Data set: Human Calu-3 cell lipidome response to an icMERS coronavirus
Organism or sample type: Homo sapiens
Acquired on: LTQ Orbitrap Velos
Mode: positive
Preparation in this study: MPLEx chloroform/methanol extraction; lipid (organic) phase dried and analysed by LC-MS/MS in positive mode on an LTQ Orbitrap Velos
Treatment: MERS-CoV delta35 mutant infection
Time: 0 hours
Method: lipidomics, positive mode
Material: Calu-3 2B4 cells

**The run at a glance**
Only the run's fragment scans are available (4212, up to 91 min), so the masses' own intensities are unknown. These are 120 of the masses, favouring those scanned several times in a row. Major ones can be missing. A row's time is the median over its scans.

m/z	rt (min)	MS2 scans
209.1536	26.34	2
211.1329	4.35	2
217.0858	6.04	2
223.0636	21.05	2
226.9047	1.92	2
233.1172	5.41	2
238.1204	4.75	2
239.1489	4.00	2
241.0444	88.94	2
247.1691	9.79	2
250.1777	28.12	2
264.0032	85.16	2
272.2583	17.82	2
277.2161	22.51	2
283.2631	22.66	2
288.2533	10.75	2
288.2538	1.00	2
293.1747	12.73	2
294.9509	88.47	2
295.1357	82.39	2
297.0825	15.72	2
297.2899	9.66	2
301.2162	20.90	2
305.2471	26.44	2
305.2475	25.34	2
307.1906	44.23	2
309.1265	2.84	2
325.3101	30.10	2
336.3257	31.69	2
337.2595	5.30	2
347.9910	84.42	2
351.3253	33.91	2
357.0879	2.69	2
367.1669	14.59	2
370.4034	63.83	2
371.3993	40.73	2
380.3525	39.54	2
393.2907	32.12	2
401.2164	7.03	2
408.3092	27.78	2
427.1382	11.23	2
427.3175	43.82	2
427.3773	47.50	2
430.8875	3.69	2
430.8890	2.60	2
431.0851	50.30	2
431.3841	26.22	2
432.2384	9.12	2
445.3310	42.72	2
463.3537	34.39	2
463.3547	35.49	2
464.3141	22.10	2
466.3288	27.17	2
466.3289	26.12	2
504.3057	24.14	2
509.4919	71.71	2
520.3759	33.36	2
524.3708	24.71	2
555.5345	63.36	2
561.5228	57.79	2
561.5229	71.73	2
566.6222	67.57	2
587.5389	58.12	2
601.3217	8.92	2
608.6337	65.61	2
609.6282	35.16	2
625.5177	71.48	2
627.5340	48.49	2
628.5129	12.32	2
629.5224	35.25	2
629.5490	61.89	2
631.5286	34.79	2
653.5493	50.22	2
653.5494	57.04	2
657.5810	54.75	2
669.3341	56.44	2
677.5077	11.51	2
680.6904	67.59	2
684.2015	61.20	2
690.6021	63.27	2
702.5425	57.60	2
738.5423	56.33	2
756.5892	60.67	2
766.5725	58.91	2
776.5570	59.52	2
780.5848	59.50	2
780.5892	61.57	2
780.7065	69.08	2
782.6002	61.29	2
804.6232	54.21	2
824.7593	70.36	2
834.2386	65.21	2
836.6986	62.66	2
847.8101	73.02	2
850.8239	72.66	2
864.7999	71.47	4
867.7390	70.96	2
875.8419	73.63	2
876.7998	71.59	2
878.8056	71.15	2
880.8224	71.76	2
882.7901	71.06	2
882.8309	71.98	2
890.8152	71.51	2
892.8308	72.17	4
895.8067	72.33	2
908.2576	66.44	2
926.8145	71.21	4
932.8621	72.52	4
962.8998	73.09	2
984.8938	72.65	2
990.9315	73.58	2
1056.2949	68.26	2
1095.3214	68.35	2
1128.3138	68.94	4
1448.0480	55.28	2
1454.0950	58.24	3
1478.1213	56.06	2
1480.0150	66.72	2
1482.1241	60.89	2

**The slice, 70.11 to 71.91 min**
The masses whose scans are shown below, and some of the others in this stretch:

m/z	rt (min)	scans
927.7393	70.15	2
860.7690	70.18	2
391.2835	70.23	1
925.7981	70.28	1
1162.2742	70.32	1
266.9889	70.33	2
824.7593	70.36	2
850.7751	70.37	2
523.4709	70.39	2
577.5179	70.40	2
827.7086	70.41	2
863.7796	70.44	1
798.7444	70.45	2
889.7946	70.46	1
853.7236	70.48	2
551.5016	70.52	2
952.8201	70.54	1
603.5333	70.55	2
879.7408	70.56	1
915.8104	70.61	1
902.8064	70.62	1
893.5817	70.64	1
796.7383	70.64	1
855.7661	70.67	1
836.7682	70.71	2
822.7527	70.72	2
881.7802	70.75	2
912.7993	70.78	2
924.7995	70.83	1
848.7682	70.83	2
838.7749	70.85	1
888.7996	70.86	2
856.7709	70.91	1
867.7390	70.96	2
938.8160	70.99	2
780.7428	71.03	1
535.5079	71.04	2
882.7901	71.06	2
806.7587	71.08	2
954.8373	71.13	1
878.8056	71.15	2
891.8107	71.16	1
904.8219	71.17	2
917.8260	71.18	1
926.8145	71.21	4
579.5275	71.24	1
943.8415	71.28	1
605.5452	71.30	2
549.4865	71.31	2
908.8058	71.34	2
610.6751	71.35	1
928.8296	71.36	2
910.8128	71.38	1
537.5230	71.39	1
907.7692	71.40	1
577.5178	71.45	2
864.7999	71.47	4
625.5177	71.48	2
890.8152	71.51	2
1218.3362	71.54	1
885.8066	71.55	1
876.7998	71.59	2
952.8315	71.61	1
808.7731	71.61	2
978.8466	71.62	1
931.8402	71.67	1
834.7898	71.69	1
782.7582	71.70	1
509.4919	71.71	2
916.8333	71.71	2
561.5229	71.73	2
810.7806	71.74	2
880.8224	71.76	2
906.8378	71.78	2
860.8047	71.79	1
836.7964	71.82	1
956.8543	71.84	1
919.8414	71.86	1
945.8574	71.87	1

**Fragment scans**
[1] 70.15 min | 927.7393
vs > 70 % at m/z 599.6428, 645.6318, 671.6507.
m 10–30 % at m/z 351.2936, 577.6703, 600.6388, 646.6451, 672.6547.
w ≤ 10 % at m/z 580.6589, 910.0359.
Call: Ion formula C59H100NaO6+; adduct and structure open. This scan alone may not settle the call.

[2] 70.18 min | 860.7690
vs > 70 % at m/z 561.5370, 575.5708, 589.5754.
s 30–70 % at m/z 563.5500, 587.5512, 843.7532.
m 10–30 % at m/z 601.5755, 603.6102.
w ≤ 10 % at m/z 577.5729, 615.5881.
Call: Best ion formula, uncertain: C54H102NO6+.

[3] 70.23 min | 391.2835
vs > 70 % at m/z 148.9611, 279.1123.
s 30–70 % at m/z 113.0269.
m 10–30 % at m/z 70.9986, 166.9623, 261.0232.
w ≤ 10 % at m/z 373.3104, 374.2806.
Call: Best ion formula, uncertain: C24H39O4+. This scan alone may not settle the call. Some main peaks are unassigned, so the spectrum may be mixed.

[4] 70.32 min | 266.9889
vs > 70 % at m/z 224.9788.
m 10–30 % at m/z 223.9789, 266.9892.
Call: Likely inorganic or metal-containing ion. Confidence 0.80.

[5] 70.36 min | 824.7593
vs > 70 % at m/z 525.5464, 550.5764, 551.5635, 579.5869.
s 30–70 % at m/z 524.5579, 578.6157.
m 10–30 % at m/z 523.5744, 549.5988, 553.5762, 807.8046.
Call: Best ion formula, uncertain: C51H100NO6+. The selected precursor is its M+2 isotope peak.

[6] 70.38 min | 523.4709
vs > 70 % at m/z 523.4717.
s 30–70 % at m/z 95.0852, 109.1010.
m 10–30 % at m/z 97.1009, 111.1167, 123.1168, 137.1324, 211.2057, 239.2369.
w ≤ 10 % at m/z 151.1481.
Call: Ion formula C33H63O4+; adduct and structure open. Confidence 0.96.
Fragment ions:
- 95.0852 C7H11+
- 97.1009 C7H13+
- 109.1010 C8H13+
- 111.1167 C8H15+
- 123.1168 C9H15+
- 137.1324 C10H17+
- 151.1481 C11H19+
- 211.2057 C14H27O+
- 239.2369 C16H31O+
- 523.4717 C33H63O4+ precursor

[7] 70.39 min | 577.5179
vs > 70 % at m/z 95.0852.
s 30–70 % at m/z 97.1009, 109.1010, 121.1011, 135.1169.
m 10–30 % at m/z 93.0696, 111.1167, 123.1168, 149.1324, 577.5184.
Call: Ion formula C37H69O4+; adduct and structure open. Confidence 1.00.
Fragment ions:
- 93.0696 C7H9+
- 95.0852 C7H11+
- 97.1009 C7H13+
- 109.1010 C8H13+
- 111.1167 C8H15+
- 121.1011 C9H13+
- 123.1168 C9H15+
- 135.1169 C10H15+
- 149.1324 C11H17+
- 577.5184 C37H69O4+ precursor

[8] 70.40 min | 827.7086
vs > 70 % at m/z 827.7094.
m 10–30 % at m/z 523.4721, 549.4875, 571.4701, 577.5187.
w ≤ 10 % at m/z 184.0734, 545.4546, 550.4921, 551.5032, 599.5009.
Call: C51H96NaO6+; most likely C51H96O6 as [M+Na]+. No structure assigned. Confidence 0.97.
Fragment ions:
- 523.4721 C33H63O4+
- 549.4875 C35H65O4+
- 551.5032 C35H67O4+
- 571.4701 C35H64NaO4+
- 577.5187 C37H69O4+
- 599.5009 C37H68NaO4+
- 827.7094 C51H96NaO6+ precursor

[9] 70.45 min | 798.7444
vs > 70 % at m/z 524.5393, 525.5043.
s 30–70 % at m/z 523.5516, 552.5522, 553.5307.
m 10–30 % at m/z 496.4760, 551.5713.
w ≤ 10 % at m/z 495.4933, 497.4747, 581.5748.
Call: Best ion formula, uncertain: C49H98NO6+. The selected precursor is its M+2 isotope peak.

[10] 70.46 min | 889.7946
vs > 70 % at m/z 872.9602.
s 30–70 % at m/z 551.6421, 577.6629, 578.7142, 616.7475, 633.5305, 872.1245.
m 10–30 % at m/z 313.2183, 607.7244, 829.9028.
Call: Best ion formula, uncertain: C55H105N2O6+. Another ion of the same compound would help confirm this.

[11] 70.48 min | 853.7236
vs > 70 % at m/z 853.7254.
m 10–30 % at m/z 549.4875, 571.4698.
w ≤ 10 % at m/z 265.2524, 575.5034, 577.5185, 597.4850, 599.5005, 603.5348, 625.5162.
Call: Best ion formula, uncertain: C53H98NaO6+.
Fragment ions:
- 265.2524 C18H33O+
- 549.4875 C35H65O4+
- 575.5034 C37H67O4+
- 577.5185 C37H69O4+
- 597.4850 C37H66NaO4+
- 603.5348 C39H71O4+
- 625.5162 C39H70NaO4+
- 853.7254 C53H98NaO6+ precursor

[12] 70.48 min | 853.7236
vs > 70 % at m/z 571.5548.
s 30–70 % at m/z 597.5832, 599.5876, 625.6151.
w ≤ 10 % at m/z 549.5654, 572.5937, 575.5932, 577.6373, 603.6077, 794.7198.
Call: Ion formula C53H98NaO6+; adduct and structure open. This scan alone may not settle the call.

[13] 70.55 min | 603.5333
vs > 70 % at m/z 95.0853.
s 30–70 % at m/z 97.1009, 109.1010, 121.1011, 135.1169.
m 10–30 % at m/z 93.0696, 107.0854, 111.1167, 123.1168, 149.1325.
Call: Ion formula C39H71O4+; adduct and structure open. Confidence 1.00. Likely class: Glycerolipids.
Fragment ions:
- 93.0696 C7H9+
- 95.0853 C7H11+
- 97.1009 C7H13+
- 107.0854 C8H11+
- 109.1010 C8H13+
- 111.1167 C8H15+
- 121.1011 C9H13+
- 123.1168 C9H15+
- 135.1169 C10H15+
- 149.1325 C11H17+

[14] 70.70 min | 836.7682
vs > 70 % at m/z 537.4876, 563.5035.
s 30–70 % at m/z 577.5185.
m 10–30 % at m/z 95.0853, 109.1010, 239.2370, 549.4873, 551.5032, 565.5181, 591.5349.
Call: Lipid: TG 49:1 (C52H98O6, [M+NH4]+). Only the total of carbons and double bonds is known.
Fragment ions:
- 95.0853 C7H11+
- 109.1010 C8H13+
- 239.2370 C16H31O+
- 537.4876 C34H65O4+
- 549.4873 C35H65O4+
- 551.5032 C35H67O4+
- 563.5035 C36H67O4+
- 565.5181 C36H69O4+
- 577.5185 C37H69O4+
- 591.5349 C38H71O4+

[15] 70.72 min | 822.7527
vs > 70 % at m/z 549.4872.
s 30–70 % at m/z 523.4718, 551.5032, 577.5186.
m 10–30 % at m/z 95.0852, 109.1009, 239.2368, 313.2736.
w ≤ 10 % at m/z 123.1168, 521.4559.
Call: [M+NH4]+ of TG 48:1, C51H96O6 (rule-based lipid annotation). Sum composition; the individual chains are not resolved.
Fragment ions:
- 95.0852 C7H11+
- 109.1009 C8H13+
- 123.1168 C9H15+
- 239.2368 C16H31O+
- 313.2736 C19H37O3+
- 521.4559 C33H61O4+
- 523.4718 C33H63O4+
- 549.4872 C35H65O4+
- 551.5032 C35H67O4+
- 577.5186 C37H69O4+

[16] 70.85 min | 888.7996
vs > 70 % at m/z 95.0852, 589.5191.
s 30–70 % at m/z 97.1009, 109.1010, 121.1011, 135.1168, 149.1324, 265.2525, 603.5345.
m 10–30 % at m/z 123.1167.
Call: [M+NH4]+ of TG 53:3, C56H102O6 (rule-based lipid annotation). Sum composition; the individual chains are not resolved.
Fragment ions:
- 95.0852 C7H11+
- 97.1009 C7H13+
- 109.1010 C8H13+
- 121.1011 C9H13+
- 123.1167 C9H15+
- 135.1168 C10H15+
- 149.1324 C11H17+
- 265.2525 C18H33O+
- 589.5191 C38H69O4+
- 603.5345 C39H71O4+

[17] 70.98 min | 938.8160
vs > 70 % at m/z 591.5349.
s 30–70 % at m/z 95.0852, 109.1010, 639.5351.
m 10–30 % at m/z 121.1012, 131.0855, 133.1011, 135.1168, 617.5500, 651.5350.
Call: Lipid: TG 57:6 (C60H104O6, [M+NH4]+).
Fragment ions:
- 95.0852 C7H11+
- 109.1010 C8H13+
- 121.1012 C9H13+
- 131.0855 C10H11+
- 133.1011 C10H13+
- 135.1168 C10H15+
- 591.5349 C38H71O4+
- 617.5500 C40H73O4+
- 639.5351 C42H71O4+
- 651.5350 C43H71O4+

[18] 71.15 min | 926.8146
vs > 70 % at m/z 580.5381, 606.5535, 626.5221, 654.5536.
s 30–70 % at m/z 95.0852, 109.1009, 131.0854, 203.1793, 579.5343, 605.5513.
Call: triacylglycerol; TG 56:5; C59H104O6; [M+NH4]+.
Fragment ions:
- 95.0852 C7H11+
- 109.1009 C8H13+
- 131.0854 C10H11+
- 203.1793 C15H23+
- 579.5343 C37H71O4+
- 605.5513 C39H73O4+

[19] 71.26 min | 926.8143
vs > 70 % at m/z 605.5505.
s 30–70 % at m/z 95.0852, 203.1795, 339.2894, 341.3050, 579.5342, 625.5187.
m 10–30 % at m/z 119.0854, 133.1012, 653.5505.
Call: [M+NH4]+ of TG 56:5, C59H104O6 (rule-based lipid annotation). Only the total of carbons and double bonds is known.
Fragment ions:
- 95.0852 C7H11+
- 119.0854 C9H11+
- 133.1012 C10H13+
- 203.1795 C15H23+
- 339.2894 C21H39O3+
- 341.3050 C21H41O3+
- 579.5342 C37H71O4+
- 605.5505 C39H73O4+
- 625.5187 C41H69O4+
- 653.5505 C43H73O4+

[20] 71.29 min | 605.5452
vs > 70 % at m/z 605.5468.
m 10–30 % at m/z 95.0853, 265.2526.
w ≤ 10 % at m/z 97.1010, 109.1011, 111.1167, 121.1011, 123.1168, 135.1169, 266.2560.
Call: Fragments with one fitting formula: 135.1169 C10H15+, 123.1168 C9H15+, 121.1011 C9H13+, 111.1167 C8H15+, 109.1011 C8H13+, 97.1010 C7H13+, 95.0853 C7H11+. No confident formula. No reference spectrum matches.

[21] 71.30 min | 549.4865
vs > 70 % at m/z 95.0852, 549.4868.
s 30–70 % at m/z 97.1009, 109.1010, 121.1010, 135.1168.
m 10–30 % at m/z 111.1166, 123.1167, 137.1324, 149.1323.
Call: Ion formula C35H65O4+; adduct and structure open. Confidence 0.99.
Fragment ions:
- 95.0852 C7H11+
- 97.1009 C7H13+
- 109.1010 C8H13+
- 111.1166 C8H15+
- 121.1010 C9H13+
- 123.1167 C9H15+
- 135.1168 C10H15+
- 137.1324 C10H17+
- 149.1323 C11H17+
- 549.4868 C35H65O4+ precursor

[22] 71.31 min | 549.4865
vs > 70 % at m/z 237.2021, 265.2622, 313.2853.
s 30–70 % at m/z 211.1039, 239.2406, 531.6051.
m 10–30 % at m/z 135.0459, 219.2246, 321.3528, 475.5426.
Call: Ion formula C35H65O4+; adduct and structure open. This scan alone may not settle the call.

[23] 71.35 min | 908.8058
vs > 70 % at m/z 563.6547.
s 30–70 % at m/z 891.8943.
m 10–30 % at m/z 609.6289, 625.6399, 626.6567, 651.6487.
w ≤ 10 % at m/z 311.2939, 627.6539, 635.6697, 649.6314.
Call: Best ion formula, uncertain: C59H106NO5+. Another ion of the same compound would help confirm this.

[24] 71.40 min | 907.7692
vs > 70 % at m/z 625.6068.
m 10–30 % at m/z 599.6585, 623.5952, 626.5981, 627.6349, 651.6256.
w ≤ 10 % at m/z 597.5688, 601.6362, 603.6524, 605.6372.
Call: Ion formula C57H104NaO6+; adduct and structure open. This scan alone may not settle the call.

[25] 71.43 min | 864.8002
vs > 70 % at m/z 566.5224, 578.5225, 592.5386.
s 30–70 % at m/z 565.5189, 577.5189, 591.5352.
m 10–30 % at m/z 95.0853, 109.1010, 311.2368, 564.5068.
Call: Level 3: TG 51:1 | C54H102O6 | [M+NH4]+.
Fragment ions:
- 95.0853 C7H11+
- 109.1010 C8H13+
- 311.2368 C22H31O+
- 565.5189 C36H69O4+
- 577.5189 C37H69O4+
- 591.5352 C38H71O4+

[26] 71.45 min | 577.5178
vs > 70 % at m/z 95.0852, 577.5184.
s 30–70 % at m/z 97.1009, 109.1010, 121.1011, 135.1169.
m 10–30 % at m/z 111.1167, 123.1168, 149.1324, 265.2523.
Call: Ion formula C37H69O4+; adduct and structure open. Confidence 1.00.
Fragment ions:
- 95.0852 C7H11+
- 97.1009 C7H13+
- 109.1010 C8H13+
- 111.1167 C8H15+
- 121.1011 C9H13+
- 123.1168 C9H15+
- 135.1169 C10H15+
- 149.1324 C11H17+
- 265.2523 C18H33O+
- 577.5184 C37H69O4+ precursor

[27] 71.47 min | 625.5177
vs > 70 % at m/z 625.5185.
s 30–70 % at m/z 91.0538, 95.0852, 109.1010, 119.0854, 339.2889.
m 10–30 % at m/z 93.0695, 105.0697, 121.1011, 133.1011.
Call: C41H69O4+; most likely C41H70O5 as [M+H-H2O]+. No structure assigned. Confidence 0.98. Likely class: Glycerolipids.
Fragment ions:
- 91.0538 C7H7+
- 93.0695 C7H9+
- 95.0852 C7H11+
- 105.0697 C8H9+
- 109.1010 C8H13+
- 119.0854 C9H11+
- 121.1011 C9H13+
- 133.1011 C10H13+
- 339.2889 C21H39O3+
- 625.5185 C41H69O4+ precursor

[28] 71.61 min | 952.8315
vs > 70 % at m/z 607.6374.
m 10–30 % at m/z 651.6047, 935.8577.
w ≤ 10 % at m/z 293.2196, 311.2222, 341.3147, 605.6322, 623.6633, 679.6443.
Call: Best ion formula, uncertain: C61H110NO6+.
Fragment ions:
- 311.2222 C18H31O4+
- 607.6374 C41H83O2+
- 651.6047 C45H79O2+

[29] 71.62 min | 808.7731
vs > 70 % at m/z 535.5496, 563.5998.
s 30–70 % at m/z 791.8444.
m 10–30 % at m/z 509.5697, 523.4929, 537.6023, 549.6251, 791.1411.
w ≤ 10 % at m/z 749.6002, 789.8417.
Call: Best ion formula, uncertain: C51H102NO5+. This scan alone may not settle the call.

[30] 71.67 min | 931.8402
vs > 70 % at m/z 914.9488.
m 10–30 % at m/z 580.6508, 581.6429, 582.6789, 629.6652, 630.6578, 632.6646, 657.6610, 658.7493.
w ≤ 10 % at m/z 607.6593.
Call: Best ion formula, uncertain: C58H111N2O6+. Another ion of the same compound would help confirm this.

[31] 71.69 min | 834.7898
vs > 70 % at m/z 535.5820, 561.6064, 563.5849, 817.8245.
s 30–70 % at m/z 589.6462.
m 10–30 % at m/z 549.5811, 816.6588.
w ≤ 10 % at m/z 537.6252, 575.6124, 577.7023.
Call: Best ion formula, uncertain: C53H104NO5+.

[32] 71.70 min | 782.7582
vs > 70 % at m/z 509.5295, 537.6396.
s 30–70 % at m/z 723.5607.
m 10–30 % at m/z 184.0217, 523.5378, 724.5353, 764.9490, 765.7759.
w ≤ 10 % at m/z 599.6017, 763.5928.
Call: Best ion formula, uncertain: C49H100NO5+.

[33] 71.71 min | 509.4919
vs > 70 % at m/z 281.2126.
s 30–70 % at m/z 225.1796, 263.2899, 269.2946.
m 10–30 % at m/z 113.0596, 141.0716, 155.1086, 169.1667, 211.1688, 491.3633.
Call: Best ion formula, uncertain: C33H65O3+. This scan alone may not settle the call. Some main peaks are unassigned, so the spectrum may be mixed.

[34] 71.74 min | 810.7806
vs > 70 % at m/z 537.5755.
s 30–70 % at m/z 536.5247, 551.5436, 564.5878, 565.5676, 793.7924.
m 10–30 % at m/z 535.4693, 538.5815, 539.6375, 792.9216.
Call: Best ion formula, uncertain: C51H102NO5+. The selected precursor is its M+2 isotope peak.

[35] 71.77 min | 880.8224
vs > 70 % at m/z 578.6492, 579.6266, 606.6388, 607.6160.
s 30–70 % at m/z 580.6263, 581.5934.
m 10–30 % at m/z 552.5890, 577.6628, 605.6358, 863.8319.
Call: Best ion formula, uncertain: C55H108NO6+. The selected precursor is its M+2 isotope peak.

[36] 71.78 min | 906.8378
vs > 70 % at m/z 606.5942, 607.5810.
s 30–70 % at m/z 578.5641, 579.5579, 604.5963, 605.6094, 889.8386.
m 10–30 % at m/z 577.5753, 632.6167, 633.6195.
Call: Best ion formula, uncertain: C57H110NO6+. The selected precursor is its M+2 isotope peak. Confidence 0.68.

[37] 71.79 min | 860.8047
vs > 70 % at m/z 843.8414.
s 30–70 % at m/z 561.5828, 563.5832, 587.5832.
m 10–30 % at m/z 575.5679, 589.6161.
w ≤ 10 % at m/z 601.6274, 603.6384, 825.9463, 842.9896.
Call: Best ion formula, uncertain: C55H106NO5+. This scan alone may not settle the call.

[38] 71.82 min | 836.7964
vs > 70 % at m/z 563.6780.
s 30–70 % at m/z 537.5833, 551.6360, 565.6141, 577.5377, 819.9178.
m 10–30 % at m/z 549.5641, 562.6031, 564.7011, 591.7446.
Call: Best ion formula, uncertain: C53H104NO5+. The selected precursor is its M+2 isotope peak.

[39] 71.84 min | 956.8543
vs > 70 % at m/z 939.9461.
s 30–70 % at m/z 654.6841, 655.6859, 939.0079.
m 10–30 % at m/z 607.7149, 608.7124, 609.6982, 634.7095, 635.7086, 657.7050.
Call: Best ion formula, uncertain: C61H112NO6+. The selected precursor is its M+2 isotope peak.

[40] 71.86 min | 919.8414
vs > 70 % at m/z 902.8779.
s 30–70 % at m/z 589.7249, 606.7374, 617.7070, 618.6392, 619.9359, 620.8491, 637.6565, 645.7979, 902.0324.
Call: Best ion formula, uncertain: C57H111N2O6+. Another ion of the same compound would help confirm this.

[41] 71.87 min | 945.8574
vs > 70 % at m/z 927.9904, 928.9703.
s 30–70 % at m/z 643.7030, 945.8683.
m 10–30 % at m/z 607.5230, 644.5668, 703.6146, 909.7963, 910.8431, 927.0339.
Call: Best ion formula, uncertain: C59H113N2O6+. Another ion of the same compound would help confirm this.

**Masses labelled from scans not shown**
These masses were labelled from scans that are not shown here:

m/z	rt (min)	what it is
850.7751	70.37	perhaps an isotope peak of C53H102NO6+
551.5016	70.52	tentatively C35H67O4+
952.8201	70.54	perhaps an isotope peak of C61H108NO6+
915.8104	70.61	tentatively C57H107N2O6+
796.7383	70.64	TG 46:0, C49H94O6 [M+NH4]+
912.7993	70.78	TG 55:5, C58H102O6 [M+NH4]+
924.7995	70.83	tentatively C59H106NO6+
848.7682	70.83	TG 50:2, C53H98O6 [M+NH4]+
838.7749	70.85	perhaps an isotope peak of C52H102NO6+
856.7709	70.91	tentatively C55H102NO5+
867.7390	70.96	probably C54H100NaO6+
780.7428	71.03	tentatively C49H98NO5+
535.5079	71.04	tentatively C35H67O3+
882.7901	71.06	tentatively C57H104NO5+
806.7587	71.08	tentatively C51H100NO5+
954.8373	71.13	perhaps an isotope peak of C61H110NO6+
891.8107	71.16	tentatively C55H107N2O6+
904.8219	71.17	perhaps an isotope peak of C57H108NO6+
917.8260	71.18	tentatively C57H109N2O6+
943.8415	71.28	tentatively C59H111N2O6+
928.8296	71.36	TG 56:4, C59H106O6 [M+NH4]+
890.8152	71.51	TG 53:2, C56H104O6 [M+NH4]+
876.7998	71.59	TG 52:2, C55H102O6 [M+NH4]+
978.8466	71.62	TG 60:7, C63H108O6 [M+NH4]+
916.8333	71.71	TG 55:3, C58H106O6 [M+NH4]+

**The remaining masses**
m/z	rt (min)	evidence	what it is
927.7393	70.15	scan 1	probably C59H100NaO6+
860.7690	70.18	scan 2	tentatively C54H102NO6+
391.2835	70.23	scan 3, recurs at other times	tentatively C24H39O4+ (the spectrum may be mixed) (perhaps background, or a peak's tail)
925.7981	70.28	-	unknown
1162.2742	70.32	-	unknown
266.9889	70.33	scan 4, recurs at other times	probably an inorganic or metal-containing ion (perhaps background, or a peak's tail)
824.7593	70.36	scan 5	perhaps an isotope peak of C51H100NO6+
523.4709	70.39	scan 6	C33H63O4+
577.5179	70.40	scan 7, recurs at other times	C37H69O4+ (perhaps background, or a peak's tail)
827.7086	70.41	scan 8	probably C51H96O6 [M+Na]+
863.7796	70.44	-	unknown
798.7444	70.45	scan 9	perhaps an isotope peak of C49H98NO6+
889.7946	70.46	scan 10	tentatively C55H105N2O6+
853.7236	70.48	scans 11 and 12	tentatively C53H98NaO6+
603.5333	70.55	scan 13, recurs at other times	C39H71O4+ (perhaps background, or a peak's tail)
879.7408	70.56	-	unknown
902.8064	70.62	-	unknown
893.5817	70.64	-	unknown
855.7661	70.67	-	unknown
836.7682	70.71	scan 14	TG 49:1, C52H98O6 [M+NH4]+
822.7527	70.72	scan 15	TG 48:1, C51H96O6 [M+NH4]+
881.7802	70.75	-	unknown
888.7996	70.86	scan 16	TG 53:3, C56H102O6 [M+NH4]+
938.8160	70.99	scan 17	TG 57:6, C60H104O6 [M+NH4]+
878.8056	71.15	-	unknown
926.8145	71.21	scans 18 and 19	TG 56:5, C59H104O6 [M+NH4]+
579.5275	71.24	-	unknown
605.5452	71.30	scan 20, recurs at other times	unknown (perhaps background, or a peak's tail)
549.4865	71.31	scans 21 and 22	C35H65O4+
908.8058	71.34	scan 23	tentatively C59H106NO5+
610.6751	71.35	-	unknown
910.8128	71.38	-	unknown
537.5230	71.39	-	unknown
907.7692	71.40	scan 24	probably C57H104NaO6+
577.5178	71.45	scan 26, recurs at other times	C37H69O4+ (perhaps background, or a peak's tail)
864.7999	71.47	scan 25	TG 51:1, C54H102O6 [M+NH4]+
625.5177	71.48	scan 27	probably C41H70O5 [M+H-H2O]+
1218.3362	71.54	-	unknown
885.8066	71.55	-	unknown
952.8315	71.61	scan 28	tentatively C61H110NO6+
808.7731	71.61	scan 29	tentatively C51H102NO5+
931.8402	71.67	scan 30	tentatively C58H111N2O6+
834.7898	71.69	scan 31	tentatively C53H104NO5+
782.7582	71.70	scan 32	tentatively C49H100NO5+
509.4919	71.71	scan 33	tentatively C33H65O3+ (the spectrum may be mixed)
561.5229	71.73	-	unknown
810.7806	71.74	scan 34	perhaps an isotope peak of C51H102NO5+
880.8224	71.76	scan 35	perhaps an isotope peak of C55H108NO6+
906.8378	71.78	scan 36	perhaps an isotope peak of C57H110NO6+
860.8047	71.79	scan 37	tentatively C55H106NO5+
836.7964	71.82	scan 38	perhaps an isotope peak of C53H104NO5+
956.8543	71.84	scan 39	perhaps an isotope peak of C61H112NO6+
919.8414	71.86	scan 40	tentatively C57H111N2O6+
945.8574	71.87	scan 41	tentatively C59H113N2O6+